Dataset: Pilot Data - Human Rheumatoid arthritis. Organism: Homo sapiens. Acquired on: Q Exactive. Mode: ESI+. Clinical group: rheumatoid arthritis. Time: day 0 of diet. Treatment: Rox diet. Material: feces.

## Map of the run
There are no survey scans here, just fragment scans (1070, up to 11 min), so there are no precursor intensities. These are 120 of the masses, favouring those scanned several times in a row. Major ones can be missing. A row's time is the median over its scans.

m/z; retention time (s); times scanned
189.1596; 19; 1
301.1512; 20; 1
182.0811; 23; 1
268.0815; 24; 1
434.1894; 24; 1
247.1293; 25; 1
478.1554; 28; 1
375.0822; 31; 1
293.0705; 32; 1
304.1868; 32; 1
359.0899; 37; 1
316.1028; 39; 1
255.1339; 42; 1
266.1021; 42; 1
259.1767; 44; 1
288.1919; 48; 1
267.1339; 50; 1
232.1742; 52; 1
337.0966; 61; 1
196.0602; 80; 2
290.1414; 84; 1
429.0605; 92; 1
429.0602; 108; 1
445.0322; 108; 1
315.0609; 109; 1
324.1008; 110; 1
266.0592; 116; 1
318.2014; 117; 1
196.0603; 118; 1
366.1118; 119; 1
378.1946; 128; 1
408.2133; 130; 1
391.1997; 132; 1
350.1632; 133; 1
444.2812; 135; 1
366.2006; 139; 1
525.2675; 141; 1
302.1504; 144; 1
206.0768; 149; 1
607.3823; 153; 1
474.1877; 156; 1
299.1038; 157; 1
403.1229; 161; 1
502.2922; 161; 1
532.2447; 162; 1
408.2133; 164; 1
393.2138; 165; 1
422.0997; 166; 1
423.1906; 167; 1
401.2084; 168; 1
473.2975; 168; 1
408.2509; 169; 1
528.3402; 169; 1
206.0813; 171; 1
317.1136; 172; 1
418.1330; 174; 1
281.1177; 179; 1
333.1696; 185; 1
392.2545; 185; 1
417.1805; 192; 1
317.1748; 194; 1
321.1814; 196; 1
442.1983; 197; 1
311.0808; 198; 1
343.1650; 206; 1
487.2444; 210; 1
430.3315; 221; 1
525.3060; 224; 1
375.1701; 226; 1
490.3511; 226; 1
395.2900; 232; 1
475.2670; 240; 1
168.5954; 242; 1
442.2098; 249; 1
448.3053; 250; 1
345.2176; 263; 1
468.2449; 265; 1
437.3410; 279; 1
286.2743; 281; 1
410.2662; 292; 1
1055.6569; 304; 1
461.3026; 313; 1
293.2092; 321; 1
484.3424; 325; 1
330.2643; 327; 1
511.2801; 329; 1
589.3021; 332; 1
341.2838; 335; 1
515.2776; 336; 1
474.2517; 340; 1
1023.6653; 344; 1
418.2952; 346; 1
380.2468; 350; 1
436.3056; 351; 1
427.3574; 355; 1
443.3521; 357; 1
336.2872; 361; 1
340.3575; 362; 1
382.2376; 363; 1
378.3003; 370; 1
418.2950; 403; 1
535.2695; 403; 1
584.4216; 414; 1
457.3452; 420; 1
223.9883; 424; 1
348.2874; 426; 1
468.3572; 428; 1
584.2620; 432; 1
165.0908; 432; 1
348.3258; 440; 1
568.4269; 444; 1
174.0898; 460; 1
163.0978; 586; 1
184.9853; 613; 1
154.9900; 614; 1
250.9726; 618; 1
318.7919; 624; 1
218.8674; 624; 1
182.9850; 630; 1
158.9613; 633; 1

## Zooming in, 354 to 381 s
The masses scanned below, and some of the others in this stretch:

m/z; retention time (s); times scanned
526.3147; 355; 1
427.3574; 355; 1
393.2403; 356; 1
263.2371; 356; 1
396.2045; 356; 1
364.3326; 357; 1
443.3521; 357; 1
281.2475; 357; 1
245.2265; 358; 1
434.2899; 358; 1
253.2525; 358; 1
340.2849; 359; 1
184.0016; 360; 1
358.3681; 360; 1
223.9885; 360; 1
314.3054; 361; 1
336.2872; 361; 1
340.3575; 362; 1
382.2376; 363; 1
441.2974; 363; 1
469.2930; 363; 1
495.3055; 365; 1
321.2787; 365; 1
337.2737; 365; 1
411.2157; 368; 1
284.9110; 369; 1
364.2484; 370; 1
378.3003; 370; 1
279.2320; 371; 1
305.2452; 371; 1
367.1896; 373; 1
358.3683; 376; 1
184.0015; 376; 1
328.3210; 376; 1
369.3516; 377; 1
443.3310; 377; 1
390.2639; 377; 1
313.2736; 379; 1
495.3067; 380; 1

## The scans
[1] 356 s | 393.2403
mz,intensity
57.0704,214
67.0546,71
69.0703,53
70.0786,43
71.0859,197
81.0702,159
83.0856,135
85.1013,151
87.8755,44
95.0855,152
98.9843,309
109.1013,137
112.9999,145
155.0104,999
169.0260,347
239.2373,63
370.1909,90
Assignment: Ion formula C19H38O6P+; adduct and structure open. Estimated probability 1.00. Class: Glycerophospholipids.
Peak formulas, by exact mass: m/z 239.2373 C16H31O+; m/z 169.0260 C4H10O5P+; m/z 155.0104 C3H8O5P+; m/z 112.9999 CH6O4P+; m/z 109.1013 C8H13+; m/z 98.9843 H4O4P+; m/z 95.0855 C7H11+; m/z 85.1013 C6H13+; m/z 83.0856 C6H11+; m/z 81.0702 C6H9+; m/z 71.0859 C5H11+; m/z 69.0703 C5H9+; m/z 67.0546 C5H7+; m/z 57.0704 C4H9+

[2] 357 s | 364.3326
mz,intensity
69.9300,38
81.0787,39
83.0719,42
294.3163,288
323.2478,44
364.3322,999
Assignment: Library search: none. Formula candidates: C22H42N3O+, score 0.12.

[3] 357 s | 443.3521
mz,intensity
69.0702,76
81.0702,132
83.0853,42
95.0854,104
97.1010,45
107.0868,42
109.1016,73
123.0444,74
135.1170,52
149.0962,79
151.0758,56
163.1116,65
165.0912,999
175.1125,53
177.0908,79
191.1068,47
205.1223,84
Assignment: Ion formula C29H47O3+; adduct and structure open. Estimated probability 1.00. Class: Prenol lipids.
Peak formulas, by exact mass: m/z 205.1223 C13H17O2+; m/z 191.1068 C12H15O2+; m/z 177.0908 C11H13O2+; m/z 175.1125 C12H15O+; m/z 165.0912 C10H13O2+; m/z 163.1116 C11H15O+; m/z 151.0758 C9H11O2+; m/z 149.0962 C10H13O+; m/z 135.1170 C10H15+; m/z 123.0444 C7H7O2+; m/z 109.1016 C8H13+; m/z 97.1010 C7H13+; m/z 95.0854 C7H11+; m/z 83.0853 C6H11+; m/z 81.0702 C6H9+; m/z 69.0702 C5H9+

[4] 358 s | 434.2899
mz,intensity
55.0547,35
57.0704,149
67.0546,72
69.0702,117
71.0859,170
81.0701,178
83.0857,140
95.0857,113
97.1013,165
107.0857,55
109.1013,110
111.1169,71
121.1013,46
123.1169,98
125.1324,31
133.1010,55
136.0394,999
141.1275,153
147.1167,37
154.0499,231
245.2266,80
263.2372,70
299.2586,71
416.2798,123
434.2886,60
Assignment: Ion formula C25H40NO5+; adduct and structure open. Estimated probability 1.00. Class: Benzene and substituted derivatives.
Peak formulas, by exact mass: m/z 434.2886 C25H40NO5+ precursor; m/z 416.2798 C25H38NO4+ (loss of H2O); m/z 299.2586 C18H35O3+; m/z 263.2372 C18H31O+; m/z 245.2266 C18H29+; m/z 154.0499 C7H8NO3+; m/z 141.1275 C9H17O+; m/z 136.0394 C7H6NO2+; m/z 133.1010 C10H13+; m/z 123.1169 C9H15+; m/z 121.1013 C9H13+; m/z 111.1169 C8H15+; m/z 109.1013 C8H13+; m/z 107.0857 C8H11+; m/z 97.1013 C7H13+; m/z 95.0857 C7H11+; m/z 83.0857 C6H11+; m/z 81.0701 C6H9+; m/z 71.0859 C5H11+; m/z 69.0702 C5H9+; m/z 67.0546 C5H7+; m/z 57.0704 C4H9+

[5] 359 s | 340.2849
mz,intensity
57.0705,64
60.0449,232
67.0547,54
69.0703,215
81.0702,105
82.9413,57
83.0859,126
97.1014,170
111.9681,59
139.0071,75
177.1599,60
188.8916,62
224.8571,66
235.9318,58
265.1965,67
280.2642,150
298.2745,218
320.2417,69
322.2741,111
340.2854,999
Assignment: Ion formula C20H38NO3+; adduct and structure open. Estimated probability 0.99.
Peak formulas, by exact mass: m/z 340.2854 C20H38NO3+ precursor; m/z 322.2741 C20H36NO2+ (loss of H2O); m/z 298.2745 C18H36NO2+ (loss of C2H2O); m/z 280.2642 C18H34NO+ (loss of C2H4O2); m/z 97.1014 C7H13+; m/z 83.0859 C6H11+; m/z 81.0702 C6H9+; m/z 69.0703 C5H9+; m/z 67.0547 C5H7+; m/z 60.0449 C2H6NO+; m/z 57.0705 C4H9+

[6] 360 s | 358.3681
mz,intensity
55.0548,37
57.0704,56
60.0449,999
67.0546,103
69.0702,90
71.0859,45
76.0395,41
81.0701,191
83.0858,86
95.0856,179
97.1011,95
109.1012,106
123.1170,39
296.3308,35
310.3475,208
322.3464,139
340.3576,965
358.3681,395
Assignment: Likely formula C22H47NO2 ([M+H]+, ion C22H48NO2+). Estimated probability 0.99.
Peak formulas, by exact mass: m/z 358.3681 C22H48NO2+ precursor; m/z 340.3576 C22H46NO+ (loss of H2O); m/z 322.3464 C22H44N+ (loss of 2 H2O); m/z 310.3475 C21H44N+ (loss of CH4O2); m/z 109.1012 C8H13+; m/z 97.1011 C7H13+; m/z 95.0856 C7H11+; m/z 83.0858 C6H11+; m/z 81.0701 C6H9+; m/z 76.0395 C2H6NO2+; m/z 71.0859 C5H11+; m/z 69.0702 C5H9+; m/z 67.0546 C5H7+; m/z 60.0449 C2H6NO+; m/z 57.0704 C4H9+

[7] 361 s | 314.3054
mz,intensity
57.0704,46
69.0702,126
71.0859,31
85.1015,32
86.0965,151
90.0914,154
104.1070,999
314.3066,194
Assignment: Likely formula C19H39NO2 ([M+H]+, ion C19H40NO2+). Estimated probability 0.97.
Peak formulas, by exact mass: m/z 314.3066 C19H40NO2+ precursor; m/z 104.1070 C5H14NO+; m/z 90.0914 C4H12NO+; m/z 86.0965 C5H12N+; m/z 69.0702 C5H9+; m/z 57.0704 C4H9+
Structure candidates for C19H39NO2 [M+H]+, most likely first: N-[(2R)-1-hydroxy-3-methylbutan-2-yl]tetradecanamide, CCCCCCCCCCCCCC(=O)NC(CO)C(C)C (0.16); something else (0.84)

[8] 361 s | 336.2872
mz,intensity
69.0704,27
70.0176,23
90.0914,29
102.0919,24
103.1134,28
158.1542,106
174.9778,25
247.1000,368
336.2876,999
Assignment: Comes out with scan 7, and together they fit one molecule, C19H39NO2, as [M+H]+ there and [M+Na]+ here. The ion is then C19H39NNaO2+.

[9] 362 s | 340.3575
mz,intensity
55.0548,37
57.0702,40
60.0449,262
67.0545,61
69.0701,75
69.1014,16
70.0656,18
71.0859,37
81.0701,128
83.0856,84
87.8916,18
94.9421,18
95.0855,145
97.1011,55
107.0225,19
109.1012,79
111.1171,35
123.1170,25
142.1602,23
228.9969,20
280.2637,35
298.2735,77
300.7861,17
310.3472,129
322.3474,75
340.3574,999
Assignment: Elutes with scan 6, and together they fit one molecule, C22H47NO2, as [M+H]+ there and [M+H-H2O]+ here. The ion is then C22H46NO+.
Peak formulas, by exact mass: m/z 340.3574 C22H46NO+ precursor; m/z 322.3474 C22H44N+ (loss of H2O); m/z 310.3472 C21H44N+ (loss of CH2O); m/z 123.1170 C9H15+; m/z 111.1171 C8H15+; m/z 109.1012 C8H13+; m/z 97.1011 C7H13+; m/z 95.0855 C7H11+; m/z 83.0856 C6H11+; m/z 81.0701 C6H9+; m/z 71.0859 C5H11+; m/z 70.0656 C4H8N+; m/z 69.0701 C5H9+; m/z 67.0545 C5H7+; m/z 60.0449 C2H6NO+; m/z 57.0702 C4H9+; m/z 55.0548 C4H7+

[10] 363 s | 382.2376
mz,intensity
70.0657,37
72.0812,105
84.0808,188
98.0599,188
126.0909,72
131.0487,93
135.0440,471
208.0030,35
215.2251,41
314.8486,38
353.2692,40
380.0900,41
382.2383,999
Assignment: Tentatively O=C(C=CC=CCCCCCCC=Cc1ccc2c(c1)OCO2)N1CCCC1 or a related isomer (C24H31NO3, [M+H]+). Estimated probability 0.56. Class: Benzodioxoles.
Peak formulas, by exact mass: m/z 382.2383 C24H32NO3+ precursor; m/z 135.0440 C8H7O2+; m/z 131.0487 C9H7O+; m/z 126.0909 C7H12NO+; m/z 98.0599 C5H8NO+; m/z 84.0808 C5H10N+; m/z 72.0812 C4H10N+; m/z 70.0657 C4H8N+

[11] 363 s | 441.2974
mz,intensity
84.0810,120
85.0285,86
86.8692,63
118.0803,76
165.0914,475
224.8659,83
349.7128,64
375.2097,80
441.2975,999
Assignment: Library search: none. No formula scored well. Low-mass fragments fit 165.0914 C10H13O2+, 85.0285 C4H5O2+, 84.0810 C5H10N+. Often a marker: 84.0810 (lysine or pipecolate immonium); isomers are possible.

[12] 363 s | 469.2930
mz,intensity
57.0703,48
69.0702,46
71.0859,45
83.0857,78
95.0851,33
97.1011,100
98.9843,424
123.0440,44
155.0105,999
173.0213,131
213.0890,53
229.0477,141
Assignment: Lipid LPG O-16:1 (C22H45O8P, [M+H]+); chains and positions are not fixed. Estimated probability 0.92.
Peak formulas, by exact mass: m/z 229.0477 C6H14O7P+; m/z 213.0890 C7H18O5P+; m/z 173.0213 C3H10O6P+; m/z 155.0105 C3H8O5P+; m/z 123.0440 C7H7O2+; m/z 98.9843 H4O4P+; m/z 97.1011 C7H13+; m/z 83.0857 C6H11+; m/z 71.0859 C5H11+; m/z 69.0702 C5H9+; m/z 57.0703 C4H9+

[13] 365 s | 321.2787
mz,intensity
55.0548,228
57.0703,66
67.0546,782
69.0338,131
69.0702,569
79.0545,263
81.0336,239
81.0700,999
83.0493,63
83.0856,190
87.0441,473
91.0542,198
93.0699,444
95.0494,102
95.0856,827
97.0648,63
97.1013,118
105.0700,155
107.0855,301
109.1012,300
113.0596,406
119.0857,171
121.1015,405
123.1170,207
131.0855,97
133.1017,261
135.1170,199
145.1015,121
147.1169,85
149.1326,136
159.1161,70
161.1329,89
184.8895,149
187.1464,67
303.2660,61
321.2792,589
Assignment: Ion formula C21H37O2+; adduct and structure open. Estimated probability 1.00.
Peak formulas, by exact mass: m/z 321.2792 C21H37O2+ precursor; m/z 161.1329 C12H17+; m/z 159.1161 C12H15+; m/z 149.1326 C11H17+; m/z 147.1169 C11H15+; m/z 145.1015 C11H13+; m/z 135.1170 C10H15+; m/z 133.1017 C10H13+; m/z 131.0855 C10H11+; m/z 123.1170 C9H15+; m/z 121.1015 C9H13+; m/z 119.0857 C9H11+; m/z 113.0596 C6H9O2+; m/z 109.1012 C8H13+; m/z 107.0855 C8H11+; m/z 105.0700 C8H9+; m/z 97.1013 C7H13+; m/z 97.0648 C6H9O+; m/z 95.0856 C7H11+; m/z 95.0494 C6H7O+; m/z 93.0699 C7H9+; m/z 91.0542 C7H7+; m/z 87.0441 C4H7O2+; m/z 83.0856 C6H11+; m/z 83.0493 C5H7O+; m/z 81.0700 C6H9+; m/z 81.0336 C5H5O+; m/z 79.0545 C6H7+; m/z 69.0702 C5H9+; m/z 69.0338 C4H5O+; m/z 67.0546 C5H7+; m/z 57.0703 C4H9+; m/z 55.0548 C4H7+

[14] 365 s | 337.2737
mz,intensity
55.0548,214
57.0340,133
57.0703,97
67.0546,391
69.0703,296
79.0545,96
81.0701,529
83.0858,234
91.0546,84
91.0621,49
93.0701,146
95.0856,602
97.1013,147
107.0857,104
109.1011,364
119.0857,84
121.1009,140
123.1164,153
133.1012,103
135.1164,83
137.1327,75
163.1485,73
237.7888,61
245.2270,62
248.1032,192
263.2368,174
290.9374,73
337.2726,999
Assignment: Ion formula C21H37O3+; adduct and structure open. Estimated probability 1.00.
Peak formulas, by exact mass: m/z 337.2726 C21H37O3+ precursor; m/z 263.2368 C18H31O+ (loss of C3H6O2); m/z 245.2270 C18H29+ (loss of C3H8O3); m/z 163.1485 C12H19+; m/z 137.1327 C10H17+; m/z 135.1164 C10H15+; m/z 133.1012 C10H13+; m/z 123.1164 C9H15+; m/z 121.1009 C9H13+; m/z 119.0857 C9H11+; m/z 109.1011 C8H13+; m/z 107.0857 C8H11+; m/z 97.1013 C7H13+; m/z 95.0856 C7H11+; m/z 93.0701 C7H9+; m/z 91.0546 C7H7+; m/z 83.0858 C6H11+; m/z 81.0701 C6H9+; m/z 79.0545 C6H7+; m/z 69.0703 C5H9+; m/z 67.0546 C5H7+; m/z 57.0703 C4H9+; m/z 57.0340 C3H5O+; m/z 55.0548 C4H7+

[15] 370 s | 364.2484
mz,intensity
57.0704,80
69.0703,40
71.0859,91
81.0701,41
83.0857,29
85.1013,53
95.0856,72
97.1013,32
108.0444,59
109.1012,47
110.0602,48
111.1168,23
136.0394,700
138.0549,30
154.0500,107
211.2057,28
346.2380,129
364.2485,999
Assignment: Ion formula C21H34NO4+; adduct and structure open. Estimated probability 1.00. Class: Benzene and substituted derivatives.
Peak formulas, by exact mass: m/z 364.2485 C21H34NO4+ precursor; m/z 346.2380 C21H32NO3+ (loss of H2O); m/z 211.2057 C14H27O+; m/z 154.0500 C7H8NO3+; m/z 138.0549 C7H8NO2+; m/z 136.0394 C7H6NO2+; m/z 110.0602 C6H8NO+; m/z 109.1012 C8H13+; m/z 108.0444 C6H6NO+; m/z 97.1013 C7H13+; m/z 95.0856 C7H11+; m/z 85.1013 C6H13+; m/z 83.0857 C6H11+; m/z 81.0701 C6H9+; m/z 71.0859 C5H11+; m/z 69.0703 C5H9+; m/z 57.0704 C4H9+

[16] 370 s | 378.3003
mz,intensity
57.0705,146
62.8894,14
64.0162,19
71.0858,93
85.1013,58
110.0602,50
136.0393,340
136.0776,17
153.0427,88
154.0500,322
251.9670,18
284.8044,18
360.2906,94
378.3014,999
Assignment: Ion formula C23H40NO3+; adduct and structure open. Estimated probability 1.00. Class: Benzene and substituted derivatives.
Peak formulas, by exact mass: m/z 378.3014 C23H40NO3+ precursor; m/z 360.2906 C23H38NO2+ (loss of H2O); m/z 154.0500 C7H8NO3+; m/z 153.0427 C7H7NO3+•; m/z 136.0393 C7H6NO2+; m/z 110.0602 C6H8NO+; m/z 85.1013 C6H13+; m/z 71.0858 C5H11+; m/z 57.0705 C4H9+

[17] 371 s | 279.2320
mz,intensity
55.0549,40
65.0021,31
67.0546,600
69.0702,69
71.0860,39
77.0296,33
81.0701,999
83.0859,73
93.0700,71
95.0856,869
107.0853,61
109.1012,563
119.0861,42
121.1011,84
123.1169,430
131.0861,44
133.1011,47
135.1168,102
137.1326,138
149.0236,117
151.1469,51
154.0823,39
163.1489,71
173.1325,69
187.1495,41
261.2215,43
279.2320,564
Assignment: Ion formula C18H31O2+; adduct and structure open. Estimated probability 1.00. Class: Fatty Acyls.
Peak formulas, by exact mass: m/z 279.2320 C18H31O2+ precursor; m/z 261.2215 C18H29O+ (loss of H2O); m/z 163.1489 C12H19+; m/z 137.1326 C10H17+; m/z 135.1168 C10H15+; m/z 133.1011 C10H13+; m/z 131.0861 C10H11+; m/z 123.1169 C9H15+; m/z 121.1011 C9H13+; m/z 119.0861 C9H11+; m/z 109.1012 C8H13+; m/z 107.0853 C8H11+; m/z 95.0856 C7H11+; m/z 93.0700 C7H9+; m/z 83.0859 C6H11+; m/z 81.0701 C6H9+; m/z 69.0702 C5H9+; m/z 67.0546 C5H7+; m/z 55.0549 C4H7+

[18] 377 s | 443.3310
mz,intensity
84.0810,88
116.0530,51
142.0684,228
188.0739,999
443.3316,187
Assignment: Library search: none. Formula candidates: C24H47N2O3S+, score 0.22. Low-mass fragments fit 84.0810 C5H10N+.

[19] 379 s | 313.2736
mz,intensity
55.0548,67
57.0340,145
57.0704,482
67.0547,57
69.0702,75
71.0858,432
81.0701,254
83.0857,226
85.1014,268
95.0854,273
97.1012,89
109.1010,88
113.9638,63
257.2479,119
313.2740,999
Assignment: Ion formula C19H37O3+; adduct and structure open. Estimated probability 1.00. Class: Glycerolipids.
Peak formulas, by exact mass: m/z 313.2740 C19H37O3+ precursor; m/z 257.2479 C16H33O2+ (loss of C3H4O); m/z 109.1010 C8H13+; m/z 97.1012 C7H13+; m/z 95.0854 C7H11+; m/z 85.1014 C6H13+; m/z 83.0857 C6H11+; m/z 81.0701 C6H9+; m/z 71.0858 C5H11+; m/z 69.0702 C5H9+; m/z 67.0547 C5H7+; m/z 57.0704 C4H9+; m/z 57.0340 C3H5O+; m/z 55.0548 C4H7+

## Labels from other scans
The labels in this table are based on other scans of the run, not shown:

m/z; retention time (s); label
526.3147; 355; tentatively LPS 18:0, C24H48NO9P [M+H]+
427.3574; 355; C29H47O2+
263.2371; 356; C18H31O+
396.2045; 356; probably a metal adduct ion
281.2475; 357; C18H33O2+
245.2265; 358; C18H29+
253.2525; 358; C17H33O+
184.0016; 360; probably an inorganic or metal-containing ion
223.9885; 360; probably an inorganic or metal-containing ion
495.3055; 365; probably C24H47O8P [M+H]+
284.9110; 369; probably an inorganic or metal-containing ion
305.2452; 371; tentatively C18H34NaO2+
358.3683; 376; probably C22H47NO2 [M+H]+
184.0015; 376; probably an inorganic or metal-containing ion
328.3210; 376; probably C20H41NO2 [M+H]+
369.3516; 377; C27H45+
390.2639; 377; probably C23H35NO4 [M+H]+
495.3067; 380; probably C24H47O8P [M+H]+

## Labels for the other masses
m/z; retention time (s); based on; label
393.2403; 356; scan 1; C19H38O6P+
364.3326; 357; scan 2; no label
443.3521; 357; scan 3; C29H47O3+
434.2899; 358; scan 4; C25H40NO5+
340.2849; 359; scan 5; C20H38NO3+
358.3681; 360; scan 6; probably C22H47NO2 [M+H]+
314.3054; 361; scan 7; probably C19H39NO2 [M+H]+
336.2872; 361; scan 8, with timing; probably [M+Na]+ of the molecule that gives 314.3054 (C19H39NO2)
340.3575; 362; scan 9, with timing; probably [M+H-H2O]+ of the molecule that gives 358.3681 (C22H47NO2)
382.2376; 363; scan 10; tentatively O=C(C=CC=CCCCCCCC=Cc1ccc2c(c1)OCO2)N1CCCC1 or an isomer, C24H31NO3 [M+H]+
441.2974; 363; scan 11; no label
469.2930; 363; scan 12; LPG O-16:1, C22H45O8P [M+H]+
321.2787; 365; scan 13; C21H37O2+
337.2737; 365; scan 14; C21H37O3+
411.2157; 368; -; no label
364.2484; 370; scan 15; C21H34NO4+
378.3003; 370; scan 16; C23H40NO3+
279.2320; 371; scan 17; C18H31O2+
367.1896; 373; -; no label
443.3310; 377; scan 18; no label
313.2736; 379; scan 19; C19H37O3+

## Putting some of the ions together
- At 360 s, 2 masses probably come from one molecule, C22H47NO2: 358.3681 [M+H]+ and 340.3575 [M+H-H2O]+.
- At 361 s, 2 masses probably come from one molecule, C19H39NO2: 314.3054 [M+H]+ and 336.2872 [M+Na]+.